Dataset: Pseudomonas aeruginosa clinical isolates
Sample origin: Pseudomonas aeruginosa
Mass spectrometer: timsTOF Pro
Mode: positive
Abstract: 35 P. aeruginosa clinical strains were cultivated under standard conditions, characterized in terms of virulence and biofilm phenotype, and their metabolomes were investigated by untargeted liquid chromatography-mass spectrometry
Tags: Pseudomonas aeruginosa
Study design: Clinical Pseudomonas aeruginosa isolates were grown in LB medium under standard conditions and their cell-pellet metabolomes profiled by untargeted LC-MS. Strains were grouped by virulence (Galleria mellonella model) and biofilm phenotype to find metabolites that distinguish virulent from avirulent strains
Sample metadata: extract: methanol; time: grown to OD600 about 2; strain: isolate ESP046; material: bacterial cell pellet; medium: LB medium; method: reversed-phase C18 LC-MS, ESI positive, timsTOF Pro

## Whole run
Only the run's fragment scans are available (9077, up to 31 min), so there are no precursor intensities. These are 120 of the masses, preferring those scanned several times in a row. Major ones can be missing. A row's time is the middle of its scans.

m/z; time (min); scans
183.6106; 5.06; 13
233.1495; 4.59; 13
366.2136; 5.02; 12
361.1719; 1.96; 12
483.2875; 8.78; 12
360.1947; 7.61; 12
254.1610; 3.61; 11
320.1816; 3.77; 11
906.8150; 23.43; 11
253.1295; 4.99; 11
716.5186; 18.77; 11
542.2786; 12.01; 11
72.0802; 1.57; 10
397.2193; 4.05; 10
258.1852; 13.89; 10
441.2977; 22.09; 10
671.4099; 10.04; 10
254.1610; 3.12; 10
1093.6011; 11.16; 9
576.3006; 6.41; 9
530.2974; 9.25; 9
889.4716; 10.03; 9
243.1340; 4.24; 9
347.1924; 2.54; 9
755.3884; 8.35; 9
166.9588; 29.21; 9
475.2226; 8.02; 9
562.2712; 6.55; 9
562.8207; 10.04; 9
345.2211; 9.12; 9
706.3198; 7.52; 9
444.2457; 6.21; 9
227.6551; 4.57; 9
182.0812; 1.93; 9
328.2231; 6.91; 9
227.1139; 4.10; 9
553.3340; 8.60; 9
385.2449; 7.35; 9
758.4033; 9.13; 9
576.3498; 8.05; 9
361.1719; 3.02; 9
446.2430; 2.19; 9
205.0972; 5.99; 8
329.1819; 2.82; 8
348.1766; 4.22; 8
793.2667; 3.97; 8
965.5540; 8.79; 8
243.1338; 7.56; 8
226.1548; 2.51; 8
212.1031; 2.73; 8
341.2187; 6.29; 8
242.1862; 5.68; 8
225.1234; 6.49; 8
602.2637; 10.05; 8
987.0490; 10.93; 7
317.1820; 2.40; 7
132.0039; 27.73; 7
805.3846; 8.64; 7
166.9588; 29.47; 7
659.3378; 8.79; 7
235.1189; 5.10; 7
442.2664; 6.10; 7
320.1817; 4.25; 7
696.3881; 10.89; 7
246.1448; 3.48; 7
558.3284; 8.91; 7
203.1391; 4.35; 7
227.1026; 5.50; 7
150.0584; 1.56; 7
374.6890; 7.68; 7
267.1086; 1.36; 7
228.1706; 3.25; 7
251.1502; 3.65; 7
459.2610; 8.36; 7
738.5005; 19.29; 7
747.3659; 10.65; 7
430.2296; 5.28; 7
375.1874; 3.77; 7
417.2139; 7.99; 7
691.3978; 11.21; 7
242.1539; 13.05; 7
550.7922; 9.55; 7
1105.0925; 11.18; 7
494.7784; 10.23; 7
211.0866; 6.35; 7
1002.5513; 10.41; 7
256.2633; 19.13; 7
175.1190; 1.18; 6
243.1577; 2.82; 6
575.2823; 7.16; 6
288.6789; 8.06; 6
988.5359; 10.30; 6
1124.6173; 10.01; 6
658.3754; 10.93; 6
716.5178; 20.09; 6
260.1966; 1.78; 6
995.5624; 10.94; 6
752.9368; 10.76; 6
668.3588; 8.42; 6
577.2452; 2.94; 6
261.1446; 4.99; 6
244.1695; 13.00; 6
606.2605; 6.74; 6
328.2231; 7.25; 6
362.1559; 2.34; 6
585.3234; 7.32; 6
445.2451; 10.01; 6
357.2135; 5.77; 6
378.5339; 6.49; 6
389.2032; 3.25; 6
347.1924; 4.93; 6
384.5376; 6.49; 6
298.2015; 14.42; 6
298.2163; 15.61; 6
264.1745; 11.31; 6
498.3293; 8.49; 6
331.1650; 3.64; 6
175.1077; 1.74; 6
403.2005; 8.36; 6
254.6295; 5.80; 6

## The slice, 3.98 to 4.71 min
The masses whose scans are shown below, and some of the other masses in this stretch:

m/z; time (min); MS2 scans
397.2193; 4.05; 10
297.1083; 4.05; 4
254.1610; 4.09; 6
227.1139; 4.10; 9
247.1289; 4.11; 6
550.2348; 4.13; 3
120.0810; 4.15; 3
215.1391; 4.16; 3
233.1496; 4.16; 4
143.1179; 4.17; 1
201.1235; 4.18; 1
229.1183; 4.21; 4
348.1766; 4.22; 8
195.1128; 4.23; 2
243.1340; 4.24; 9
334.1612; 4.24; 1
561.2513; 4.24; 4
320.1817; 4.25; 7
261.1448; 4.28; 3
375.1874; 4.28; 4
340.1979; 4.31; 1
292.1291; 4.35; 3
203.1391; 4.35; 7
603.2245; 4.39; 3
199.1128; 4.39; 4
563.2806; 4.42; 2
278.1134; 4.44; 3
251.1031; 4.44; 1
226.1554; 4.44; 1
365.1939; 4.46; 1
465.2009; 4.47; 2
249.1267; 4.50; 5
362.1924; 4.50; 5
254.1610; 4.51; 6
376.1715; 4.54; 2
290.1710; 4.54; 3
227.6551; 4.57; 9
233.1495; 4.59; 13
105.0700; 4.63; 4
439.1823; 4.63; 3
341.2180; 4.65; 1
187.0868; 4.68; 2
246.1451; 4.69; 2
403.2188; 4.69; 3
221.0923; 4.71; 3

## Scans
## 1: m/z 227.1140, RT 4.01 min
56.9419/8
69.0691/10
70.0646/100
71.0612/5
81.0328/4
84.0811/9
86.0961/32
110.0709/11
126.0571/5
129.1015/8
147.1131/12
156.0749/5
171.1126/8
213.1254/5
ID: Ion formula C9H15N4O3+; adduct and structure open. May be an in-source fragment.
Annotated peaks: 69.0691 C5H9+ | 70.0646 C4H8N+ | 71.0612 C3H7N2+ | 81.0328 C5H5O+ | 84.0811 C5H10N+ | 86.0961 C5H12N+ | 110.0709 C5H8N3+ | 129.1015 C6H13N2O+ loss of C3H2N2O2 | 171.1126 C8H15N2O2+ loss of CN2O

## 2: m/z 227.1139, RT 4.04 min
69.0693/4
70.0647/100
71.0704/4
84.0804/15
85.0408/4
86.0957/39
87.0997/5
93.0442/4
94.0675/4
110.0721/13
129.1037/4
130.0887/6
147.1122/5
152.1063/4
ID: Ion formula C9H15N4O3+; adduct and structure open. May be an in-source fragment.
Annotated peaks: 69.0693 C5H9+ | 70.0647 C4H8N+ | 84.0804 C5H10N+ | 86.0957 C5H12N+ | 110.0721 C5H8N3+

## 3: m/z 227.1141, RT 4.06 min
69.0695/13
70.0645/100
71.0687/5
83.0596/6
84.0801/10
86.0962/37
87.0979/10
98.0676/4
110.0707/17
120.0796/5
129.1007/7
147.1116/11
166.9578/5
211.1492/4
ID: Ion formula C9H15N4O3+; adduct and structure open. May be an in-source fragment.
Annotated peaks: 69.0695 C5H9+ | 70.0645 C4H8N+ | 83.0596 C4H7N2+ | 84.0801 C5H10N+ | 86.0962 C5H12N+ | 110.0707 C5H8N3+

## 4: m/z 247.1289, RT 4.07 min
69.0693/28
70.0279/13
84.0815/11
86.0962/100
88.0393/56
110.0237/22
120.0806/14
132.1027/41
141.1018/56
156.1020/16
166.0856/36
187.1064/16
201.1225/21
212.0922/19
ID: Formula C10H18N2O5, ion [M+H]+. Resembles aspartylleucine (CC(C)CC(NC(=O)C(N)CC(=O)O)C(=O)O) but not peak for peak; possibly an isomer.
Annotated peaks: 69.0693 C5H9+ | 70.0279 C3H4NO+ | 84.0815 C5H10N+ | 86.0962 C5H12N+ | 88.0393 C3H6NO2+ | 110.0237 C5H4NO2+ | 120.0806 C8H10N+ | 132.1027 C6H14NO2+ | 141.1018 C7H13N2O+ | 156.1020 C8H14NO2+ loss of C2H5NO3 | 166.0856 C9H12NO2+ | 212.0922 C10H14NO4+ loss of H2O + NH3

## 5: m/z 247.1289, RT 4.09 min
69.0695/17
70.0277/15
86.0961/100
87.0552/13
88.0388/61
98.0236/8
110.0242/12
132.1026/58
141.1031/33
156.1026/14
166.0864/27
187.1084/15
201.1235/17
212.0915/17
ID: [M+H]+ of aspartylleucine (C10H18N2O5); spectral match. CC(C)CC(NC(=O)C(N)CC(=O)O)C(=O)O No standard was run, so an isomer is possible.
Annotated peaks: 69.0695 C5H9+ | 86.0961 C5H12N+ | 87.0552 C3H7N2O+ | 88.0388 C3H6NO2+ | 98.0236 C4H4NO2+ | 110.0242 C5H4NO2+ | 132.1026 C6H14NO2+ | 141.1031 C7H13N2O+ | 156.1026 C8H14NO2+ loss of C2H5NO3 | 166.0864 C9H12NO2+ | 187.1084 C8H15N2O3+ loss of C2H4O2 | 201.1235 C9H17N2O3+ loss of CH2O2 | 212.0915 C10H14NO4+ loss of H2O + NH3

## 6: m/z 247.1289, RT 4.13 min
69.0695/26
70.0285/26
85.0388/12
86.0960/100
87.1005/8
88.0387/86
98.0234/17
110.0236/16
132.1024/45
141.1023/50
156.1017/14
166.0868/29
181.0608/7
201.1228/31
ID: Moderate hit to aspartylleucine, C(=O)(NC(CC(C)C)C(=O)O)C(N)CC(=O)O; C10H18N2O5 as [M+H]+. The formula is firmer than the structure. Class: Carboxylic acids and derivatives.
Annotated peaks: 69.0695 C5H9+ | 70.0285 C3H4NO+ | 85.0388 C3H5N2O+ | 86.0960 C5H12N+ | 88.0387 C3H6NO2+ | 98.0234 C4H4NO2+ | 110.0236 C5H4NO2+ | 132.1024 C6H14NO2+ | 141.1023 C7H13N2O+ | 156.1017 C8H14NO2+ loss of C2H5NO3 | 166.0868 C9H12NO2+ | 201.1228 C9H17N2O3+ loss of CH2O2

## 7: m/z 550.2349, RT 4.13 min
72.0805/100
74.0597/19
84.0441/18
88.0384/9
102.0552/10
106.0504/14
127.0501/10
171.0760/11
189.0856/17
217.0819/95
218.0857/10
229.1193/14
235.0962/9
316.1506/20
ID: Likely formula C21H35N5O12 ([M+H]+, ion C21H36N5O12+). Likely class: Carboxylic acids and derivatives.
Annotated peaks: 72.0805 C4H10N+ | 74.0597 C3H8NO+ | 84.0441 C4H6NO+ | 102.0552 C4H8NO2+ | 106.0504 C3H8NO3+ | 127.0501 C5H7N2O2+ | 171.0760 C7H11N2O3+ | 217.0819 C8H13N2O5+ | 229.1193 C10H17N2O4+ | 235.0962 C13H15O4+ | 316.1506 C13H22N3O6+
Possible structures for C21H35N5O12 [M+H]+ (probability): CC(C)C(NC(=O)C(CC(=O)O)NC(=O)C(N)C(C)O)C(=O)NC(CCC(=O)O)C(=O)NC(CO)C(=O)O (in silico), p=13% | none of these, p=87%

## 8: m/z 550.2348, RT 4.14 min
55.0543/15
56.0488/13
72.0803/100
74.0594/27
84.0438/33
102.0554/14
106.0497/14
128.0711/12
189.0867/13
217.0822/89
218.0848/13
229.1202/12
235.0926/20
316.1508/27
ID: Likely formula C21H35N5O12 ([M+H]+, ion C21H36N5O12+). Likely class: Carboxylic acids and derivatives.
Annotated peaks: 55.0543 C4H7+ | 56.0488 C3H6N+ | 72.0803 C4H10N+ | 74.0594 C3H8NO+ | 84.0438 C4H6NO+ | 102.0554 C4H8NO2+ | 106.0497 C3H8NO3+ | 128.0711 C6H10NO2+ | 189.0867 C7H13N2O4+ | 217.0822 C8H13N2O5+ | 229.1202 C13H15N3O+• | 235.0926 C8H15N2O6+ | 316.1508 C13H22N3O6+
Possible structures for C21H35N5O12 [M+H]+ (probability): CC(C)C(NC(=O)C(CC(=O)O)NC(=O)C(N)C(C)O)C(=O)NC(CCC(=O)O)C(=O)NC(CO)C(=O)O (in silico), p=13% | none of these, p=87%

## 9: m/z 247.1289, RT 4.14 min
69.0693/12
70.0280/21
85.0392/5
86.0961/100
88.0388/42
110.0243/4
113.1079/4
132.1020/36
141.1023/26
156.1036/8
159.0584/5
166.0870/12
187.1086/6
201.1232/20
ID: Level 3: C10H18N2O5 | [M+H]+ | aspartylleucine or isomer | CC(C)CC(NC(=O)C(N)CC(=O)O)C(=O)O.
Annotated peaks: 69.0693 C5H9+ | 70.0280 C3H4NO+ | 85.0392 C3H5N2O+ | 86.0961 C5H12N+ | 88.0388 C3H6NO2+ | 110.0243 C5H4NO2+ | 113.1079 C6H13N2+ | 132.1020 C6H14NO2+ | 141.1023 C7H13N2O+ | 166.0870 C9H12NO2+ | 187.1086 C8H15N2O3+ loss of C2H4O2 | 201.1232 C9H17N2O3+ loss of CH2O2

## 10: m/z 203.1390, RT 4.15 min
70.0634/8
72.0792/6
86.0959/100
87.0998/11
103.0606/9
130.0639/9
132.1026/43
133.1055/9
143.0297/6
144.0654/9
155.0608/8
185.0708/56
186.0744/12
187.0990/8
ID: Likely formula C9H18N2O3 ([M+H]+, ion C9H19N2O3+). Likely class: Carboxylic acids and derivatives.
Annotated peaks: 86.0959 C5H12N+ | 132.1026 C6H14NO2+ loss of C3H5NO | 144.0654 C6H10NO3+ loss of C3H9N
Possible structures for C9H18N2O3 [M+H]+ (probability): Ala-Leu, CC(C)CC(NC(=O)C(C)N)C(=O)O, p=26% | Ala-Ile, CCC(C)C(NC(=O)C(C)N)C(=O)O, p=13% | H-Beta-Ala-Leu-OH, CC(C)CC(NC(=O)CCN)C(=O)O, p=12% | none of these, p=49%

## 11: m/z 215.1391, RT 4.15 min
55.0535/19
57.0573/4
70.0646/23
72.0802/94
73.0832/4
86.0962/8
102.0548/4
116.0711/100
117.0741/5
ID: Level 2: Valylproline | C10H18N2O3 | [M+H]+ | CC(C)C(N)C(=O)N1CCCC1C(=O)O. Class: Carboxylic acids and derivatives.
Annotated peaks: 55.0535 C4H7+ | 70.0646 C4H8N+ pyrrolinium (proline/pyrrolidine immonium) | 72.0802 C4H10N+ valine immonium | 86.0962 C5H12N+ | 116.0711 C5H10NO2+ loss of C5H9NO

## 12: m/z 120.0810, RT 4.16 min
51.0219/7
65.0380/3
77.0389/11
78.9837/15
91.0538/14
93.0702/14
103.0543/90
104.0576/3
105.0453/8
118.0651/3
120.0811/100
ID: Ion formula C8H10N+; adduct and structure open.
Annotated peaks: 77.0389 C6H5+ loss of C2H5N | 91.0538 C7H7+ loss of CH3N | 93.0702 C7H9+ loss of HCN | 103.0543 C8H7+ loss of NH3 | 120.0811 C8H10N+ (precursor)

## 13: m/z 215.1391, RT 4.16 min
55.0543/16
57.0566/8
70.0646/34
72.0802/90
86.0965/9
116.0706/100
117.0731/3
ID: Valylproline, C10H18N2O3, [M+H]+, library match (level 2). SMILES NC(C(=O)N1CCCC1C(=O)O)C(C)C.
Annotated peaks: 55.0543 C4H7+ | 70.0646 C4H8N+ pyrrolinium (proline/pyrrolidine immonium) | 72.0802 C4H10N+ valine immonium | 86.0965 C5H12N+ | 116.0706 C5H10NO2+ loss of C5H9NO

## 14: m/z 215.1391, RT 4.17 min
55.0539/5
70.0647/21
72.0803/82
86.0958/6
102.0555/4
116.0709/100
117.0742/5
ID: Putatively Valylproline (C10H18N2O3, [M+H]+): CC(C)C(N)C(=O)N1CCCC1C(=O)O. Compound class: Organic acids and derivatives / Carboxylic acids and derivatives.
Annotated peaks: 55.0539 C4H7+ | 70.0647 C4H8N+ pyrrolinium (proline/pyrrolidine immonium) | 72.0803 C4H10N+ valine immonium | 86.0958 C5H12N+ | 116.0709 C5H10NO2+ loss of C5H9NO

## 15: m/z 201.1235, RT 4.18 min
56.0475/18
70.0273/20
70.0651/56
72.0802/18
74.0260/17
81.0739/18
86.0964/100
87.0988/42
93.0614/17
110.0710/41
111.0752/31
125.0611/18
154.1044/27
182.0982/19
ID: Ion formula probably C9H17N2O3+. May be an in-source fragment.

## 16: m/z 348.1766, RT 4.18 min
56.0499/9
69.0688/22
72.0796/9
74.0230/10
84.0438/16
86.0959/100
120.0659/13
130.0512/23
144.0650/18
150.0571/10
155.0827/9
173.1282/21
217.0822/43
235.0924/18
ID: Likely formula C14H25N3O7 ([M+H]+, ion C14H26N3O7+).
Annotated peaks: 56.0499 C3H6N+ | 74.0230 C2H4NO2+ | 84.0438 C4H6NO+ | 86.0959 C5H12N+ | 120.0659 C4H10NO3+ | 144.0650 C6H10NO3+ | 173.1282 C8H17N2O2+ | 217.0822 C8H13N2O5+ | 235.0924 C8H15N2O6+

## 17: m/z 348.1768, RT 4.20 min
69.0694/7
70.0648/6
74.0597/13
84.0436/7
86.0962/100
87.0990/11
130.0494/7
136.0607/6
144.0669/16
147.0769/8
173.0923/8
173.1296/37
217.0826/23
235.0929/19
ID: Likely formula C14H25N3O7 ([M+H]+, ion C14H26N3O7+).
Annotated peaks: 69.0694 C5H9+ | 70.0648 C4H8N+ | 74.0597 C3H8NO+ | 84.0436 C4H6NO+ | 86.0962 C5H12N+ | 130.0494 C5H8NO3+ | 136.0607 C4H10NO4+ | 147.0769 C5H11N2O3+ | 173.0923 C7H13N2O3+ | 173.1296 C8H17N2O2+ | 217.0826 C8H13N2O5+ | 235.0929 C8H15N2O6+

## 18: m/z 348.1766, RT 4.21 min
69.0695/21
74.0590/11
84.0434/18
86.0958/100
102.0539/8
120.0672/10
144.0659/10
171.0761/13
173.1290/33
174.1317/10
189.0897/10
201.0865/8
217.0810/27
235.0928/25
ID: Likely formula C14H25N3O7 ([M+H]+, ion C14H26N3O7+).
Annotated peaks: 69.0695 C5H9+ | 86.0958 C5H12N+ | 144.0659 C6H10NO3+ | 171.0761 C7H11N2O3+ | 173.1290 C8H17N2O2+ | 201.0865 C8H13N2O4+ | 235.0928 C8H15N2O6+

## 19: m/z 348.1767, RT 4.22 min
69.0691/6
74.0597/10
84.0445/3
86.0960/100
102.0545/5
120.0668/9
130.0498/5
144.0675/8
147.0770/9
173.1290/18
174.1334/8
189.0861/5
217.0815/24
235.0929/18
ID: Likely formula C14H25N3O7 ([M+H]+, ion C14H26N3O7+).
Annotated peaks: 69.0691 C5H9+ | 74.0597 C3H8NO+ | 86.0960 C5H12N+ | 102.0545 C4H8NO2+ | 130.0498 C5H8NO3+ | 147.0770 C5H11N2O3+ | 173.1290 C8H17N2O2+ | 217.0815 C8H13N2O5+ | 235.0929 C8H15N2O6+

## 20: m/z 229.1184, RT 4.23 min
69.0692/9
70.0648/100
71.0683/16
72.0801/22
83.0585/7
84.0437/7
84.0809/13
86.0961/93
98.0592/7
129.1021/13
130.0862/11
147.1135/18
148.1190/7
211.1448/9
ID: Ion formula C10H17N2O4+; adduct and structure open.
Annotated peaks: 69.0692 C5H9+ | 70.0648 C4H8N+ | 72.0801 C4H10N+ | 84.0437 C4H6NO+ | 84.0809 C5H10N+ | 86.0961 C5H12N+ | 98.0592 C5H8NO+ | 129.1021 C6H13N2O+ | 130.0862 C6H12NO2+ loss of C4H5NO2 | 147.1135 C6H15N2O2+ loss of C4H2O2

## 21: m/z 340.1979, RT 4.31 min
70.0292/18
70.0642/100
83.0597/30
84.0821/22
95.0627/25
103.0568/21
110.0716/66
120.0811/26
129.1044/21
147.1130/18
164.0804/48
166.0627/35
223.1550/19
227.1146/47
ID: Ion formula probably C15H26N5O4+.
Annotated peaks: 70.0292 C3H4NO+ | 70.0642 C4H8N+ | 83.0597 C4H7N2+ | 110.0716 C5H8N3+ | 120.0811 C8H10N+ | 147.1130 C6H15N2O2+ | 166.0627 C9H10O3+• | 223.1550 C11H19N4O+ | 227.1146 C9H15N4O3+
Possible structures for C15H25N5O4 [M+H]+ (probability): CC(C)CC(N)C(=O)NC(Cc1cnc[nH]1)C(=O)NC(C)C(=O)O, p=8% | CCC(C)C(N)C(=O)NC(Cc1cnc[nH]1)C(=O)NC(C)C(=O)O, p=7% | CCC(C)C(NC(=O)C(N)Cc1cnc[nH]1)C(=O)NC(C)C(=O)O, p=6% | CC(C)CC(NC(=O)C(N)Cc1cnc[nH]1)C(=O)NC(C)C(=O)O, p=4% | none of these, p=75%

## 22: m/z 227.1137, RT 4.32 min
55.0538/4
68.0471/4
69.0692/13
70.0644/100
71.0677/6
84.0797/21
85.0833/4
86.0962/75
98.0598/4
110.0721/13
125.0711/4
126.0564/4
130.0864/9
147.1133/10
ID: Ion formula probably C9H15N4O3+. May be an in-source fragment.
Annotated peaks: 55.0538 C4H7+ | 69.0692 C5H9+ | 70.0644 C4H8N+ | 86.0962 C5H12N+ | 110.0721 C5H8N3+ | 130.0864 C6H12NO2+ loss of C3H3N3O

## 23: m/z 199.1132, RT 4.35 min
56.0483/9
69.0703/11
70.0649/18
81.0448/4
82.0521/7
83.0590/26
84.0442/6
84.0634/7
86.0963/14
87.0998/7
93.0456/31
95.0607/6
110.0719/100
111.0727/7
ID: Unassigned.

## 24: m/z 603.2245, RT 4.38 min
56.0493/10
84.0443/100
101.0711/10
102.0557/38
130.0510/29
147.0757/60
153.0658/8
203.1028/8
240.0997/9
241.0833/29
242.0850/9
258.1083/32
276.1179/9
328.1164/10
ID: Likely formula C23H34N6O13 ([M+H]+, ion C23H35N6O13+).
Annotated peaks: 56.0493 C3H6N+ | 84.0443 C4H6NO+ | 101.0711 C4H9N2O+ | 102.0557 C4H8NO2+ | 147.0757 C5H11N2O3+ | 153.0658 C7H9N2O2+ | 203.1028 C8H15N2O4+ | 241.0833 C11H9N6O+ | 258.1083 C10H16N3O5+

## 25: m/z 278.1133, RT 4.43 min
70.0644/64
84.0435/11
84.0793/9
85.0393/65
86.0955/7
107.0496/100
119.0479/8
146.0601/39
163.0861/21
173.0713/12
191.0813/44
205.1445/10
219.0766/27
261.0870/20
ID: Likely formula C13H15N3O4 ([M+H]+, ion C13H16N3O4+).
Annotated peaks: 70.0644 C4H8N+ | 84.0435 C4H6NO+ | 85.0393 C3H5N2O+ | 86.0955 C5H12N+ | 107.0496 C7H7O+ | 146.0601 C9H8NO+ | 163.0861 C9H11N2O+ | 173.0713 C10H9N2O+ | 191.0813 C10H11N2O2+ loss of C3H5NO2 | 219.0766 C11H11N2O3+ loss of C2H5NO | 261.0870 C13H13N2O4+ loss of NH3
Possible structures (probability): NC(=O)CC1NC(=O)C(Cc2ccc(O)cc2)NC1=O as [M+H]+ (in silico), p=15% | CC(=O)N1CC(=O)NC(=Cc2ccc(O)cc2)C1=O as [M+NH4]+, p=6% | none of these, p=79%

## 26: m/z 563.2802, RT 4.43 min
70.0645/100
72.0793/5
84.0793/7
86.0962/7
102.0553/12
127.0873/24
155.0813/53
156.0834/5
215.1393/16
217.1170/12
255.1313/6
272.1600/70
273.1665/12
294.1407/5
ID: Small ions: 127.0873 C6H11N2O+, 102.0553 C4H8NO2+, 86.0962 C5H12N+.

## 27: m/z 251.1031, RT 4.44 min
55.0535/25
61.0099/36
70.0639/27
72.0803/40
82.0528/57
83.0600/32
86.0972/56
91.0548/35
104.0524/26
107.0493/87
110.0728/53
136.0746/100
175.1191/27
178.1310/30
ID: Ion formula probably C12H15N2O4+. A better scan would help confirm this.

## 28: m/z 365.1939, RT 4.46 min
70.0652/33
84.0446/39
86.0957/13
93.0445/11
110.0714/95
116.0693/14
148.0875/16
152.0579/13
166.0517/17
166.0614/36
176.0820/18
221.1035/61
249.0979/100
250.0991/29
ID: Ion formula probably C16H25N6O4+. A better scan would help confirm this.
Annotated peaks: 70.0652 C4H8N+ | 84.0446 C4H6NO+ | 86.0957 C5H12N+ | 93.0445 C5H5N2+ | 110.0714 C5H8N3+ | 148.0875 C8H10N3+ | 152.0579 C7H8N2O2+• | 166.0614 C7H8N3O2+ | 176.0820 C9H10N3O+ | 221.1035 C10H13N4O2+ | 249.0979 C11H13N4O3+
Possible structures for C16H24N6O4 [M+H]+ (probability): CC(C)C(NC(=O)C(Cc1cnc[nH]1)NC(=O)C1CCC(=O)N1)C(N)=O, p=19% | none of these, p=81%

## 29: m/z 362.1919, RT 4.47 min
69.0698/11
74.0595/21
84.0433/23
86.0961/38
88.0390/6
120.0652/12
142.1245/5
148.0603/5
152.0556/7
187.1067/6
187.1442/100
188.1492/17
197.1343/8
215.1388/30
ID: Tentatively Thr-Ile-Glu, CCC(C)C(NC(=O)C(N)C(C)O)C(=O)NC(CCC(=O)O)C(=O)O or a related isomer (C15H27N3O7, [M+H]+).
Annotated peaks: 69.0698 C5H9+ | 74.0595 C3H8NO+ | 86.0961 C5H12N+ | 88.0390 C3H6NO2+ | 120.0652 C4H10NO3+ | 148.0603 C5H10NO4+ | 152.0556 C4H10NO5+ | 187.1442 C9H19N2O2+ | 215.1388 C10H19N2O3+
Possible structures for C15H27N3O7 [M+H]+ (probability): Thr-Ile-Glu, CCC(C)C(NC(=O)C(N)C(C)O)C(=O)NC(CCC(=O)O)C(=O)O, p=41% | none of these, p=59%

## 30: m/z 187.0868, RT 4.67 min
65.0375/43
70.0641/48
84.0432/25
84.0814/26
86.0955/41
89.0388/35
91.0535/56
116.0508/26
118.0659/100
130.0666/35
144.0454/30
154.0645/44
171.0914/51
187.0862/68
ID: Likely formula C11H10N2O ([M+H]+, ion C11H11N2O+).

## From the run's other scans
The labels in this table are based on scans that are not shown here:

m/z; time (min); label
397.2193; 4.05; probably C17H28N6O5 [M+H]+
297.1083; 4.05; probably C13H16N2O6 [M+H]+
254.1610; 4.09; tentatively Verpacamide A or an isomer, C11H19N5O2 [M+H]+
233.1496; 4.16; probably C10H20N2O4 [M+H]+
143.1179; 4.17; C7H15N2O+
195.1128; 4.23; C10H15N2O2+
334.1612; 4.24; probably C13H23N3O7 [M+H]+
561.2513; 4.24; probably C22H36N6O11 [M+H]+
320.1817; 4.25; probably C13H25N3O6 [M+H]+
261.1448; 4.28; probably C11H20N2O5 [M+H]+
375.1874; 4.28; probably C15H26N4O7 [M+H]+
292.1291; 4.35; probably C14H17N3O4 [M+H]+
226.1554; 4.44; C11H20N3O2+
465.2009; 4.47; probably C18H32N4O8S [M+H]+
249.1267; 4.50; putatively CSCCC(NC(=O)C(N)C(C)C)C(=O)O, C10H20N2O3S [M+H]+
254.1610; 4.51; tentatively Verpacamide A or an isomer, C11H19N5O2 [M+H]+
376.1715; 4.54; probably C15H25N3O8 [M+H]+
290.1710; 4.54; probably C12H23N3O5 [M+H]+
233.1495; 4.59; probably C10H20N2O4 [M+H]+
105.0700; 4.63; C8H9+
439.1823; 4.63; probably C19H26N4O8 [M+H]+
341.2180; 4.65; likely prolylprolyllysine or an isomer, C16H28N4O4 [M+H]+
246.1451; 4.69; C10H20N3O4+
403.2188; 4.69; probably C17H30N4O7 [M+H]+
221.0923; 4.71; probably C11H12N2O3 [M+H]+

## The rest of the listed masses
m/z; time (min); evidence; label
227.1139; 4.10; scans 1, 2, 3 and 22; C9H15N4O3+
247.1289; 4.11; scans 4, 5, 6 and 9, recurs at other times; putatively aspartylleucine or an isomer, C10H18N2O5 [M+H]+ (perhaps background, or a peak's tail)
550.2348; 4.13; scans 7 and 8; probably C21H35N5O12 [M+H]+
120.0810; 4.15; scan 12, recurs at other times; C8H10N+ (perhaps background, or a peak's tail)
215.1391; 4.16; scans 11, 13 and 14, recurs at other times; putatively Valylproline, C10H18N2O3 [M+H]+ (perhaps background, or a peak's tail)
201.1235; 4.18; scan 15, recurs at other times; tentatively C9H17N2O3+ (perhaps background, or a peak's tail)
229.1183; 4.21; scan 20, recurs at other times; C10H17N2O4+ (perhaps background, or a peak's tail)
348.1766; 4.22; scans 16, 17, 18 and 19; probably C14H25N3O7 [M+H]+
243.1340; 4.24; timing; probably [M+H-H2O]+ of the molecule that gives 261.1448 (C11H20N2O5)
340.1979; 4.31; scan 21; tentatively C15H26N5O4+
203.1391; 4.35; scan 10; probably C9H18N2O3 [M+H]+
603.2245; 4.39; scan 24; probably C23H34N6O13 [M+H]+
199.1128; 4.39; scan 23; unlabelled
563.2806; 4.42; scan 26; unlabelled
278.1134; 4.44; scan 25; probably C13H15N3O4 [M+H]+
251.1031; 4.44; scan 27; tentatively C12H15N2O4+
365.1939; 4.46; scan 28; tentatively C16H25N6O4+
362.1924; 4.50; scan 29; tentatively Thr-Ile-Glu or an isomer, C15H27N3O7 [M+H]+
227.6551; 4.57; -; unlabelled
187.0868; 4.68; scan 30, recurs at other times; probably C11H10N2O [M+H]+ (perhaps background, or a peak's tail)

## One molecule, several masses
- At 4.28 min, 2 masses probably come from one molecule, C11H20N2O5: 261.1448 [M+H]+ and 243.1340 [M+H-H2O]+.